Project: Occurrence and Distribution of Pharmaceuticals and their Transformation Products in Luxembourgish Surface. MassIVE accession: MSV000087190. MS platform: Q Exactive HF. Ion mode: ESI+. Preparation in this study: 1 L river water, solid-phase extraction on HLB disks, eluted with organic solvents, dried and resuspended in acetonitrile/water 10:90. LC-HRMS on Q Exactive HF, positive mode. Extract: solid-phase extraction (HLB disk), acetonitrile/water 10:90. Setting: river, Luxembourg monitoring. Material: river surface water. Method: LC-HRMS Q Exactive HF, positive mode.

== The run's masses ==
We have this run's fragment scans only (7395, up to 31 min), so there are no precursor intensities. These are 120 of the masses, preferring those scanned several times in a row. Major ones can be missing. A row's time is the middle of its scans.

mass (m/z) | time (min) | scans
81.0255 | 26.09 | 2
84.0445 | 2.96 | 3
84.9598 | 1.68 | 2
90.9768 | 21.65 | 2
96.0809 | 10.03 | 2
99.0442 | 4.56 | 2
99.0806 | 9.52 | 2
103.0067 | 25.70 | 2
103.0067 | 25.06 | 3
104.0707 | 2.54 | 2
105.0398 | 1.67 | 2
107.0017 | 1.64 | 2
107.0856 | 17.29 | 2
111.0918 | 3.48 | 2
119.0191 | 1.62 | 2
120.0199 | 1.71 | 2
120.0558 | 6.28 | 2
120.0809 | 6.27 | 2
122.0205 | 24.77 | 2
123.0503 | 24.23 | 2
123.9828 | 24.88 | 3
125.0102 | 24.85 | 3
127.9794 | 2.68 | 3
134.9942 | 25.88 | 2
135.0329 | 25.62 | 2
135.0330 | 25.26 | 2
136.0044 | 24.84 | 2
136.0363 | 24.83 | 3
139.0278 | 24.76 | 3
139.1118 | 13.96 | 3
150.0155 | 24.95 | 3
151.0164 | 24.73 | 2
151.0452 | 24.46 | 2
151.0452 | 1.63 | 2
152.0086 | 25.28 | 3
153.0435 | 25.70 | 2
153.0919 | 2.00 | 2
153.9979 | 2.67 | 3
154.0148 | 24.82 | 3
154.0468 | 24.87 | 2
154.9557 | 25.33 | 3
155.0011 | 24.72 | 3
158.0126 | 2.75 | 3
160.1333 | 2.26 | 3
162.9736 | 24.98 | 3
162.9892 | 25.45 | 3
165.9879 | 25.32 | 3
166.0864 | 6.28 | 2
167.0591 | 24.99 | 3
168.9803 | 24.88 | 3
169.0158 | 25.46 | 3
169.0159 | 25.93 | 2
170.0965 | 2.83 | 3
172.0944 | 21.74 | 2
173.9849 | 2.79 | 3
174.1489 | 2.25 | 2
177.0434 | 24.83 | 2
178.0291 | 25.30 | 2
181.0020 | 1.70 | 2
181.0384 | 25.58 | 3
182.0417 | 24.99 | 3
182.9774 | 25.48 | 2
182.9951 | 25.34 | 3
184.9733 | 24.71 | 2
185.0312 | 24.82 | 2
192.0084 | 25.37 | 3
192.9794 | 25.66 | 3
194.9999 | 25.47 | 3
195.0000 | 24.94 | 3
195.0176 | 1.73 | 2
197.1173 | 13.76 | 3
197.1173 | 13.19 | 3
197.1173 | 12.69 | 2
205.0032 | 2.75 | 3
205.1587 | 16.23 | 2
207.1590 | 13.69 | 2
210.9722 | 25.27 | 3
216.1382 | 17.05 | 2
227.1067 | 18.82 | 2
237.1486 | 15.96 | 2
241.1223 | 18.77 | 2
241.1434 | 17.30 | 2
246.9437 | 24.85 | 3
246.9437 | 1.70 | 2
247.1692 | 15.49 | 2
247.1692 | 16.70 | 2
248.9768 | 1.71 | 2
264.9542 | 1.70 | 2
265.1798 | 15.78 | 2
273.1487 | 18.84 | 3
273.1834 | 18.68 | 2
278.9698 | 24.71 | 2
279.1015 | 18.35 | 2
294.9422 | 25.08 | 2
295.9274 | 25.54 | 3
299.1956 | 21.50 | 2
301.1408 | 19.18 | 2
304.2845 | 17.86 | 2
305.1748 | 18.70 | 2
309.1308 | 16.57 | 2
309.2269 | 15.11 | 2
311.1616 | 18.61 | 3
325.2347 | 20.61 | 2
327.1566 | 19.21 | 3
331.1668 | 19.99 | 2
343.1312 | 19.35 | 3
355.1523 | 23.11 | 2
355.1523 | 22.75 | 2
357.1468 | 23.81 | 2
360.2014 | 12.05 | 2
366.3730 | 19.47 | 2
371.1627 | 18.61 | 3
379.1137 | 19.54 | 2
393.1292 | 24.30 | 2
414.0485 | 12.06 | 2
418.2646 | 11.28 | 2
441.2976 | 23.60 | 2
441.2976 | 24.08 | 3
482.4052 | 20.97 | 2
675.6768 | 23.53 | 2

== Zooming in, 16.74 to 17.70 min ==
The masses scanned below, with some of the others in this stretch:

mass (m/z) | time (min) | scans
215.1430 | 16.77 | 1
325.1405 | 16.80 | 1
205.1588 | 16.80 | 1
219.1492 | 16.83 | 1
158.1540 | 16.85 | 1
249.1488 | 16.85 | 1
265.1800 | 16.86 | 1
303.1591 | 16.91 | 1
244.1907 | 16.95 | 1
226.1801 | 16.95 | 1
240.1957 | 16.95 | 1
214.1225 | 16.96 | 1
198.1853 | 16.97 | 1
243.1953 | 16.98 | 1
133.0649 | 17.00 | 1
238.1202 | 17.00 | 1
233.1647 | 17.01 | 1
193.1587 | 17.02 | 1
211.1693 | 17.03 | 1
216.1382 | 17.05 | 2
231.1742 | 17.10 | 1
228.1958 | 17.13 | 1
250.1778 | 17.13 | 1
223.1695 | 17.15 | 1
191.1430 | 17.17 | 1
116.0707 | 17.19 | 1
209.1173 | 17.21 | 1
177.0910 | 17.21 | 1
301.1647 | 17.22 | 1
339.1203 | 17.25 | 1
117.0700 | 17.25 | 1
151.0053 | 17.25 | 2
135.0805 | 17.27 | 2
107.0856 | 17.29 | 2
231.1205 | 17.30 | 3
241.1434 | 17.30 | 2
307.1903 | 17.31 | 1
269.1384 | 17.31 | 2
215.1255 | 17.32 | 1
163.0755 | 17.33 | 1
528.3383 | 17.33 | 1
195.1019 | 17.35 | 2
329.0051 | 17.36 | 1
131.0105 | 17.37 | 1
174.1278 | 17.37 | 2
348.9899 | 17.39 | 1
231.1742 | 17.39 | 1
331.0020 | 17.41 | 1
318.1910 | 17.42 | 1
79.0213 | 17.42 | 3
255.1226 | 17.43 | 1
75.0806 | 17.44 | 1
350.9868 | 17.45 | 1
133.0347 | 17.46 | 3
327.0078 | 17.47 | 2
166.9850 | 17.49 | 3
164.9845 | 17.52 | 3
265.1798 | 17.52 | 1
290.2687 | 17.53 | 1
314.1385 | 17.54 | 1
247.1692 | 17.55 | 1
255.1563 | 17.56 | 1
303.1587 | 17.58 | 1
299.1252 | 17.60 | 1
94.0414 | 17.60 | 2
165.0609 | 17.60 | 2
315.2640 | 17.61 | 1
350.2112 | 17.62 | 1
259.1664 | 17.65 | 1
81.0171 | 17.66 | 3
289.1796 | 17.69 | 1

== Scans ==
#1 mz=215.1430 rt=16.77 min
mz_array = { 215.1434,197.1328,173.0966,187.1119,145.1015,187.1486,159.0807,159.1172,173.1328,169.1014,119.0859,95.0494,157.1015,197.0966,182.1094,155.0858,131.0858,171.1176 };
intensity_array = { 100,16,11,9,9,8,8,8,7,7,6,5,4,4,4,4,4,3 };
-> The ion is C15H19O+.
Peak formulas, by exact mass: 95.0494 C6H7O+ (loss of C9H12); 119.0859 C9H11+ (loss of C6H8O); 131.0858 C10H11+ (loss of C5H8O); 145.1015 C11H13+ (loss of C4H6O); 155.0858 C12H11+ (loss of C3H8O); 157.1015 C12H13+ (loss of C3H6O); 159.0807 C11H11O+ (loss of C4H8); 159.1172 C12H15+ (loss of C3H4O); 169.1014 C13H13+ (loss of C2H6O); 171.1176 C13H15+ (loss of C2H4O); 173.0966 C12H13O+ (loss of C3H6); 173.1328 C13H17+ (loss of C2H2O); 182.1094 C14H14+•; 187.1119 C13H15O+ (loss of C2H4); 187.1486 C14H19+ (loss of CO); 197.1328 C15H17+ (loss of H2O); 215.1434 precursor

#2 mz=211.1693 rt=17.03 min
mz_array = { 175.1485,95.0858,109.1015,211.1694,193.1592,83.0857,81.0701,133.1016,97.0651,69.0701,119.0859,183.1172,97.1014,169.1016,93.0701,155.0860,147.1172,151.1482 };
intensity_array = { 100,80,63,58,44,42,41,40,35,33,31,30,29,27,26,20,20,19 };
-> The ion is C13H23O2+.
Peak formulas, by exact mass: 69.0701 C5H9+ (loss of C8H14O2); 81.0701 C6H9+ (loss of C7H14O2); 83.0857 C6H11+ (loss of C7H12O2); 93.0701 C7H9+ (loss of C6H14O2); 95.0858 C7H11+ (loss of C6H12O2); 97.0651 C6H9O+ (loss of C7H14O); 97.1014 C7H13+ (loss of C6H10O2); 109.1015 C8H13+ (loss of C5H10O2); 133.1016 C10H13+; 147.1172 C11H15+; 151.1482 C11H19+ (loss of C2H4O2); 175.1485 C13H19+ (loss of 2 H2O); 193.1592 C13H21O+ (loss of H2O); 211.1694 precursor

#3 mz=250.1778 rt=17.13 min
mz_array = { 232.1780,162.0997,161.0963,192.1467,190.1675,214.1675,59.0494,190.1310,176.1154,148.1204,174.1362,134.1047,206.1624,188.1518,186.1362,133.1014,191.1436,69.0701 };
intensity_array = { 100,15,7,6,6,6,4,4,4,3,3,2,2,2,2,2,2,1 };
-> The ion is C13H25NNaO2+. Another ion of the same compound would help confirm this. Some main peaks are unassigned, so the spectrum may be mixed.

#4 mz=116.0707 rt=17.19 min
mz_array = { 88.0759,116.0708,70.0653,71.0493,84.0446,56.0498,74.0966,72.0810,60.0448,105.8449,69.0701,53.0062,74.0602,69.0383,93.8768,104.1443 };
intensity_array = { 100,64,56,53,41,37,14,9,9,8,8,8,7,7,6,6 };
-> Likely formula C5H9NO2 ([M+H]+, ion C5H10NO2+).
Peak formulas, by exact mass: 56.0498 C3H6N+ (loss of C2H4O2); 60.0448 C2H6NO+ (loss of C3H4O); 70.0653 C4H8N+ (loss of CH2O2); 71.0493 C4H7O+ (loss of CH3NO); 72.0810 C4H10N+ (loss of CO2); 74.0602 C3H8NO+ (loss of C2H2O); 84.0446 C4H6NO+ (loss of CH4O); 88.0759 C4H10NO+ (loss of CO); 116.0708 precursor

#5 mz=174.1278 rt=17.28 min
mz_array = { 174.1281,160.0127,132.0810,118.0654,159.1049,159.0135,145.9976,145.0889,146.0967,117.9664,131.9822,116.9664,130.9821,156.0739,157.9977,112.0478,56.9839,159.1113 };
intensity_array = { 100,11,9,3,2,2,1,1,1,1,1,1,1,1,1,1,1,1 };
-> Likely formula C12H15N ([M+H]+, ion C12H16N+).
Ranked candidates for C12H15N [M+H]+: 2,2,4-Trimethyl-1,2-dihydroquinoline, CC1=CC(C)(C)Nc2ccccc21 (25%); other (75%)
Peak formulas, by exact mass: 118.0654 C8H8N+ (loss of C4H8); 132.0810 C9H10N+ (loss of C3H6); 145.0889 C10H11N+•; 146.0967 C10H12N+ (loss of C2H4); 159.1049 C11H13N+•; 174.1281 precursor

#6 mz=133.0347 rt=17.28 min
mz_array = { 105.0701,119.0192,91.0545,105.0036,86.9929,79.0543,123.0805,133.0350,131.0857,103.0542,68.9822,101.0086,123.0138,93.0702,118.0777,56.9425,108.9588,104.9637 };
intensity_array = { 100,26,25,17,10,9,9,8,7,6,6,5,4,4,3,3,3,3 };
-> Likely magnesium adduct ion: MgC3H9O4+. A better scan would help confirm this.

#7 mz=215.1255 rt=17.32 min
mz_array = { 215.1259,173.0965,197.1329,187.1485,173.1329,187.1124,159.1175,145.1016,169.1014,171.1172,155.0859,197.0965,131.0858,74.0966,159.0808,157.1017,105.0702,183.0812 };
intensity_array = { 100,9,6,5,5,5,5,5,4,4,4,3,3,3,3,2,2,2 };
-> Low-mass fragments fit 74.0966 C4H12N+.

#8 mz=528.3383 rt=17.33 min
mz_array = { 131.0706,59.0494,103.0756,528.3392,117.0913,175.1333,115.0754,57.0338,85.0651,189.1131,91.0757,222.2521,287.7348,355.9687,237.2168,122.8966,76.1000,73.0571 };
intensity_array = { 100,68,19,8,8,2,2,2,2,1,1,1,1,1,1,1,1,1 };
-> Likely formula C24H46O11 ([M+NH4]+, ion C24H50NO11+).
Peak formulas, by exact mass: 59.0494 C3H7O+; 103.0756 C5H11O2+; 117.0913 C6H13O2+; 131.0706 C6H11O3+; 528.3392 precursor

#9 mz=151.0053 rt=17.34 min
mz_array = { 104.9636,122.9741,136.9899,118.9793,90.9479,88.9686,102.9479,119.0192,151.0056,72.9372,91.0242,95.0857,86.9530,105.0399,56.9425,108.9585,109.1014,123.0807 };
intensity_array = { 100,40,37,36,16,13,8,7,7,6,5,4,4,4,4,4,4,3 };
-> Likely inorganic or metal-containing ion.

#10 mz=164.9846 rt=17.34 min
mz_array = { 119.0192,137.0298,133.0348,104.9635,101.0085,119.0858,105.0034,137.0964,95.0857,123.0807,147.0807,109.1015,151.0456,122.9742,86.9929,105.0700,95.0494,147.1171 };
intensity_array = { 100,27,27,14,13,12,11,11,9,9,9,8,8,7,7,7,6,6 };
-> Neutral losses: C2H4O2 to 104.9635.

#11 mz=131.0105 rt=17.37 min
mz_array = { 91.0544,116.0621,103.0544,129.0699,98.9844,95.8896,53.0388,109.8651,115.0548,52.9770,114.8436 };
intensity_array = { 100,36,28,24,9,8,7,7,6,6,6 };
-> Likely inorganic or metal-containing ion. A better scan would help confirm this.

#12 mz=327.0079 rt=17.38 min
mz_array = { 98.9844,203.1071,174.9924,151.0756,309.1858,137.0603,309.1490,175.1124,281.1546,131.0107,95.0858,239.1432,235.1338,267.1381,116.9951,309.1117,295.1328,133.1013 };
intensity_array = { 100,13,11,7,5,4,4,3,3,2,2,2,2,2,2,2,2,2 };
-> Likely formula C9H18Cl3O4P ([M+H]+, ion C9H19Cl3O4P+).

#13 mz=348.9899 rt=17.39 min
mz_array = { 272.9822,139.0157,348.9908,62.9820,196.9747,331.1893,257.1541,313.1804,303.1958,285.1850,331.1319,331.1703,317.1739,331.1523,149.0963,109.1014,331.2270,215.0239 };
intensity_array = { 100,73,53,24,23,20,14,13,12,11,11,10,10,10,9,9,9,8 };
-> Elutes with scan 12, and together they fit one molecule, C9H18Cl3O4P, as [M+H]+ there and [M+Na]+ here. Likely Tris(1-chloro-2-propyl)phosphate, CC(CCl)OP(=O)(OC(C)CCl)OC(C)CCl or a close isomer (C9H18Cl3O4P, [M+Na]+).

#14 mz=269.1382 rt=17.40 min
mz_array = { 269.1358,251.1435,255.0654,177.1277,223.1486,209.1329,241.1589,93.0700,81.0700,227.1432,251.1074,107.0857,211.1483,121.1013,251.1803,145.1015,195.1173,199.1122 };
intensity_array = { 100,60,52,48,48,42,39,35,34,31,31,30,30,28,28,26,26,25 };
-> Ion formula probably C14H21O5+. A better scan would help confirm this.

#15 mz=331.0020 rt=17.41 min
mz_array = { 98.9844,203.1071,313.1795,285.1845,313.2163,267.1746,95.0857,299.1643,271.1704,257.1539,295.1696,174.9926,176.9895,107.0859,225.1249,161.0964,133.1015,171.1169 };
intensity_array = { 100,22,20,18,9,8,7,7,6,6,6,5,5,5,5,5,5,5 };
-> Low-mass fragments fit 107.0859 C8H11+, 95.0857 C7H11+.

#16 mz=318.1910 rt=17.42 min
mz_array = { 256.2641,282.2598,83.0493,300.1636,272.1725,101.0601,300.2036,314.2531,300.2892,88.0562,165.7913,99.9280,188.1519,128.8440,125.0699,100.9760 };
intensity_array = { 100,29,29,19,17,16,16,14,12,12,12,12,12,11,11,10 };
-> Ion formula probably C15H28NO6+. Another ion of the same compound would help confirm this.

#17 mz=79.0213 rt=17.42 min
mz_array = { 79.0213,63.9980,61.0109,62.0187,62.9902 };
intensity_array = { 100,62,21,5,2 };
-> Best structure, with high confidence: Dimethyl sulfoxide, C[S+](C)[O-] (C2H6OS, [M+H]+).
Ranked candidates for C2H6OS [M+H]+: Dimethyl sulfoxide, C[S+](C)[O-] (90%); other (10%)
Peak formulas, by exact mass: 61.0109 C2H5S+ (loss of H2O); 79.0213 precursor

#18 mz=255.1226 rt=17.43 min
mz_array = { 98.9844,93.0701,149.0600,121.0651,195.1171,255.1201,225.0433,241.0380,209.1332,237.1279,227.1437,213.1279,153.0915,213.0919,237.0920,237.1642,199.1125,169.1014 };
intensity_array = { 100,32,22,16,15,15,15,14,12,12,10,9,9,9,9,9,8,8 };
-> The ion is C13H19O5+. A better scan would help confirm this.

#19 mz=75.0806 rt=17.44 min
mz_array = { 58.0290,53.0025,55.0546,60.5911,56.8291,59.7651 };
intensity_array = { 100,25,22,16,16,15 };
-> Ion formula probably C4H11O+.

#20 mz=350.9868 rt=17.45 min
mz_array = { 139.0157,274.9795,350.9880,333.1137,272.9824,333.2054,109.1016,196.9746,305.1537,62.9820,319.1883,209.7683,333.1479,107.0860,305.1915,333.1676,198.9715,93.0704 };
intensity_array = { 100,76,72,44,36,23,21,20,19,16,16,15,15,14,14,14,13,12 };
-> Ion formula probably C9H18Cl3NaO4P+. What was isolated is the M+2 isotope of that ion.

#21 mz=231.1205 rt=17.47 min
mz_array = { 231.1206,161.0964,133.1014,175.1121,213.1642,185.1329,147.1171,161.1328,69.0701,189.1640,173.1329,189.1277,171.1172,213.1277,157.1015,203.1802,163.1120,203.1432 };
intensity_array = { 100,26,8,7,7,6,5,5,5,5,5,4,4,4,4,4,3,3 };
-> Low-mass fragments fit 173.1329 C13H17+, 171.1172 C13H15+, 157.1015 C12H13+, 147.1171 C11H15+, 133.1014 C10H13+, 69.0701 C5H9+.

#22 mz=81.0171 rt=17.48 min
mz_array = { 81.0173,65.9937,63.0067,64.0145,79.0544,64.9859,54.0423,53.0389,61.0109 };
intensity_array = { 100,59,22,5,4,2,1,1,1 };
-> Neutral losses: H2O to 63.0067.

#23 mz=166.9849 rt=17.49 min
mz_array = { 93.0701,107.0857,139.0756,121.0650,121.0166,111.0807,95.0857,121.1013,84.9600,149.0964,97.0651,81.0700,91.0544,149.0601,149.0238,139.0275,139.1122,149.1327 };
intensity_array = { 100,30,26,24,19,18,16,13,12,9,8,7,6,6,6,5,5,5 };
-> Likely inorganic or metal-containing ion. A better scan would help confirm this.

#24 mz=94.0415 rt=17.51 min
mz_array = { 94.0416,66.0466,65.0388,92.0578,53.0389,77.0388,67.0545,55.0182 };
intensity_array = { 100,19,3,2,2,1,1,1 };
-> Neutral losses: CO to 66.0466. Low-mass fragments fit 77.0388 C6H5+, 65.0388 C5H5+, 53.0389 C4H5+.

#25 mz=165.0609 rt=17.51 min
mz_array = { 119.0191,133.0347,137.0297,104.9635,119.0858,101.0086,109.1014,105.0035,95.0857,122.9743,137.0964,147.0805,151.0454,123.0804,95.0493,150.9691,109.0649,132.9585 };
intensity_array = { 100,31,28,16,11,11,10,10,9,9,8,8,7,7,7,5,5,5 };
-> Likely magnesium adduct ion: MgC4H13O5+.

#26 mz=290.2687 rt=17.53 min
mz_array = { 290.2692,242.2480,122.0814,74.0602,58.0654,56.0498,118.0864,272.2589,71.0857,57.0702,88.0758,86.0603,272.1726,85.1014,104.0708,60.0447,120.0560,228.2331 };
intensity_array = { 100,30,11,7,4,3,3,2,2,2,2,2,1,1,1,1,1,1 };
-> Likely formula C16H35NO3 ([M+H]+, ion C16H36NO3+). Class: Organonitrogen compounds.
Ranked candidates for C16H35NO3 [M+H]+: N,N-bis(2-hydroxyethyl)dodecan-1-amine oxide, CCCCCCCCCCCC[N+]([O-])(CCO)CCO (49%); other (51%)
Peak formulas, by exact mass: 56.0498 C3H6N+; 57.0702 C4H9+; 58.0654 C3H8N+; 71.0857 C5H11+; 74.0602 C3H8NO+; 86.0603 C4H8NO+; 88.0758 C4H10NO+; 118.0864 C5H12NO2+ (loss of C11H24O); 122.0814 C4H12NO3+ (loss of C12H24); 242.2480 C15H32NO+ (loss of CH4O2); 272.2589 C16H34NO2+ (loss of H2O); 290.2692 precursor

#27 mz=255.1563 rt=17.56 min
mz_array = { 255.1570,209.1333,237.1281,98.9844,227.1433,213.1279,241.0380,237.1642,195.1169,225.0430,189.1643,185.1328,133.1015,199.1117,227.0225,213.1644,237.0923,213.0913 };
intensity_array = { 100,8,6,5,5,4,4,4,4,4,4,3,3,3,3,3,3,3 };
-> Unassigned.

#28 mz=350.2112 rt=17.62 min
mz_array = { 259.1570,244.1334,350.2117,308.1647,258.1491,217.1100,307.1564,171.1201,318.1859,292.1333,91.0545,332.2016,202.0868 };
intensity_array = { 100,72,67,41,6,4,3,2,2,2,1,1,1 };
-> Likely formula C23H27NO2 ([M+H]+, ion C23H28NO2+).
Peak formulas, by exact mass: 244.1334 C15H18NO2+ (loss of C8H10); 258.1491 C16H20NO2+ (loss of C7H8); 259.1570 C16H21NO2+•; 308.1647 C20H22NO2+ (loss of C3H6); 350.2117 precursor

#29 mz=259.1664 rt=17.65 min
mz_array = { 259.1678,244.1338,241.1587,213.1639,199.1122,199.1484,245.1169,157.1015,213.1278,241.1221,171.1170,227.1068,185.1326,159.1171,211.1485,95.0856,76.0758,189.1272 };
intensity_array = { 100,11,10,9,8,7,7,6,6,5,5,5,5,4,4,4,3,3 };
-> Low-mass fragments fit 95.0856 C7H11+, 76.0758 C3H10NO+.

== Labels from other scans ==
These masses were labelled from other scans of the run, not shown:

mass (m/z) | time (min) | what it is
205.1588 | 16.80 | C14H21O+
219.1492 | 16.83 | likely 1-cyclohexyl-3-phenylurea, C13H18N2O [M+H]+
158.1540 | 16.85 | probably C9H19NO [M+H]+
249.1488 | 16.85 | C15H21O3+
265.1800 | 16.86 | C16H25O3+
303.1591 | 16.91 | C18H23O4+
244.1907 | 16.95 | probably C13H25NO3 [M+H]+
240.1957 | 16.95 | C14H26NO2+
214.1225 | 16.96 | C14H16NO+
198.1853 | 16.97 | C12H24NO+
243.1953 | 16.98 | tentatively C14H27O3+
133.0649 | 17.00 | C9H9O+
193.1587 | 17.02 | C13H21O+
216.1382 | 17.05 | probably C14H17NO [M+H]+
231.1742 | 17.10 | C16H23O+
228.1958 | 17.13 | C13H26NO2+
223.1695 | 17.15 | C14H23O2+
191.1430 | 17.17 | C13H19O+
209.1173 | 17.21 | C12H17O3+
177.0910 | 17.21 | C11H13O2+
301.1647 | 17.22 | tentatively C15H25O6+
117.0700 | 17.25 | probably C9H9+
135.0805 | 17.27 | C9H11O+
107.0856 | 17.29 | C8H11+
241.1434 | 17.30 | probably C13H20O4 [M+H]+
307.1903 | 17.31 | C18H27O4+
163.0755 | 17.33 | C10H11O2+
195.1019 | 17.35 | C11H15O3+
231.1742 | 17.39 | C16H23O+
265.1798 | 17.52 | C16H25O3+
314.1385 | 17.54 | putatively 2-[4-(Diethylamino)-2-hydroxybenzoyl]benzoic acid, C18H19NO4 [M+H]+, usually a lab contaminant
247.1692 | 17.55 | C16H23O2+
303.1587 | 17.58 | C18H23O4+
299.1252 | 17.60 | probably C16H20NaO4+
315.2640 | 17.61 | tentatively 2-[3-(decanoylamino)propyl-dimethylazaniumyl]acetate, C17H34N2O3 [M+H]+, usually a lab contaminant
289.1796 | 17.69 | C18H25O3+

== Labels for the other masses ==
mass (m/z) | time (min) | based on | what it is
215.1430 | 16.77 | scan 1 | C15H19O+
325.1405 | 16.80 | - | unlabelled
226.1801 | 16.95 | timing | probably [M+H-H2O]+ of the molecule that gives 244.1907 (C13H25NO3)
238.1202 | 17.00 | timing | probably [M+Na]+ of the molecule that gives 216.1382 (C14H17NO)
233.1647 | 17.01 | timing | probably [M+NH4]+ of the molecule that gives 216.1382 (C14H17NO)
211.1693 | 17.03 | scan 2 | C13H23O2+
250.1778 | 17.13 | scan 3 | probably C13H25NNaO2+ (the spectrum may be mixed)
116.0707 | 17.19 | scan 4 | probably C5H9NO2 [M+H]+
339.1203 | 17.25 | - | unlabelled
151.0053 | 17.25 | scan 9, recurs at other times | probably an inorganic or metal-containing ion (perhaps background, or a peak's tail)
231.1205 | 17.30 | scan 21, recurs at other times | unlabelled (perhaps background, or a peak's tail)
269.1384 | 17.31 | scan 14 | tentatively C14H21O5+
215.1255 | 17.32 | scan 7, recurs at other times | unlabelled (perhaps background, or a peak's tail)
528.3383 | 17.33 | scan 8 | probably C24H46O11 [M+NH4]+
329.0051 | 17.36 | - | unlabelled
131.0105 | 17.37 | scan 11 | probably an inorganic or metal-containing ion
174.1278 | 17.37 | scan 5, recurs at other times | probably C12H15N [M+H]+ (perhaps background, or a peak's tail)
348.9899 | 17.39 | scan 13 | likely Tris(1-chloro-2-propyl)phosphate or an isomer, C9H18Cl3O4P [M+Na]+, usually a lab contaminant
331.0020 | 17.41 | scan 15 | unlabelled
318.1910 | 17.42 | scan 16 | tentatively C15H28NO6+
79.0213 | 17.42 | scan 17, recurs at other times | Dimethyl sulfoxide, C2H6OS [M+H]+, usually a lab contaminant (perhaps background, or a peak's tail)
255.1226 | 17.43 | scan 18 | probably C13H19O5+
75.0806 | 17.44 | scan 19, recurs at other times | tentatively C4H11O+ (perhaps background, or a peak's tail)
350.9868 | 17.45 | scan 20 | perhaps an isotope peak of C9H18Cl3NaO4P+
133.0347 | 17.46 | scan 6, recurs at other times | probably a magnesium adduct ion (perhaps background, or a peak's tail)
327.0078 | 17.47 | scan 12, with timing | probably [M+H]+ of the molecule that gives 348.9899 (likely Tris(1-chloro-2-propyl)phosphate or an isomer), usually a lab contaminant
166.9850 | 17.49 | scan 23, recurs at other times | probably an inorganic or metal-containing ion (perhaps background, or a peak's tail)
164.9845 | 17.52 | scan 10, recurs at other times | unlabelled (perhaps background, or a peak's tail)
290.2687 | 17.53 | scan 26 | probably C16H35NO3 [M+H]+
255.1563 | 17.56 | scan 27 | unlabelled
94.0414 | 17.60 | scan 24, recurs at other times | unlabelled (perhaps background, or a peak's tail)
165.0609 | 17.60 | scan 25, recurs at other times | probably a magnesium adduct ion (perhaps background, or a peak's tail)
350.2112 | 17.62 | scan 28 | probably C23H27NO2 [M+H]+
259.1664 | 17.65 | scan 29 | unlabelled
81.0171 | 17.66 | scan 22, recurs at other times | unlabelled (perhaps background, or a peak's tail)

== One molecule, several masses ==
- At 16.95 min, 2 masses probably come from one molecule, C13H25NO3: 244.1907 [M+H]+ and 226.1801 [M+H-H2O]+.
- At 17.05 min, 3 masses probably come from one molecule, C14H17NO: 216.1382 [M+H]+, 238.1202 [M+Na]+ and 233.1647 [M+NH4]+.
- At 17.39 min, 2 masses probably come from one molecule, likely Tris(1-chloro-2-propyl)phosphate or an isomer (C9H18Cl3O4P), usually a lab contaminant: 348.9899 [M+Na]+ and 327.0078 [M+H]+.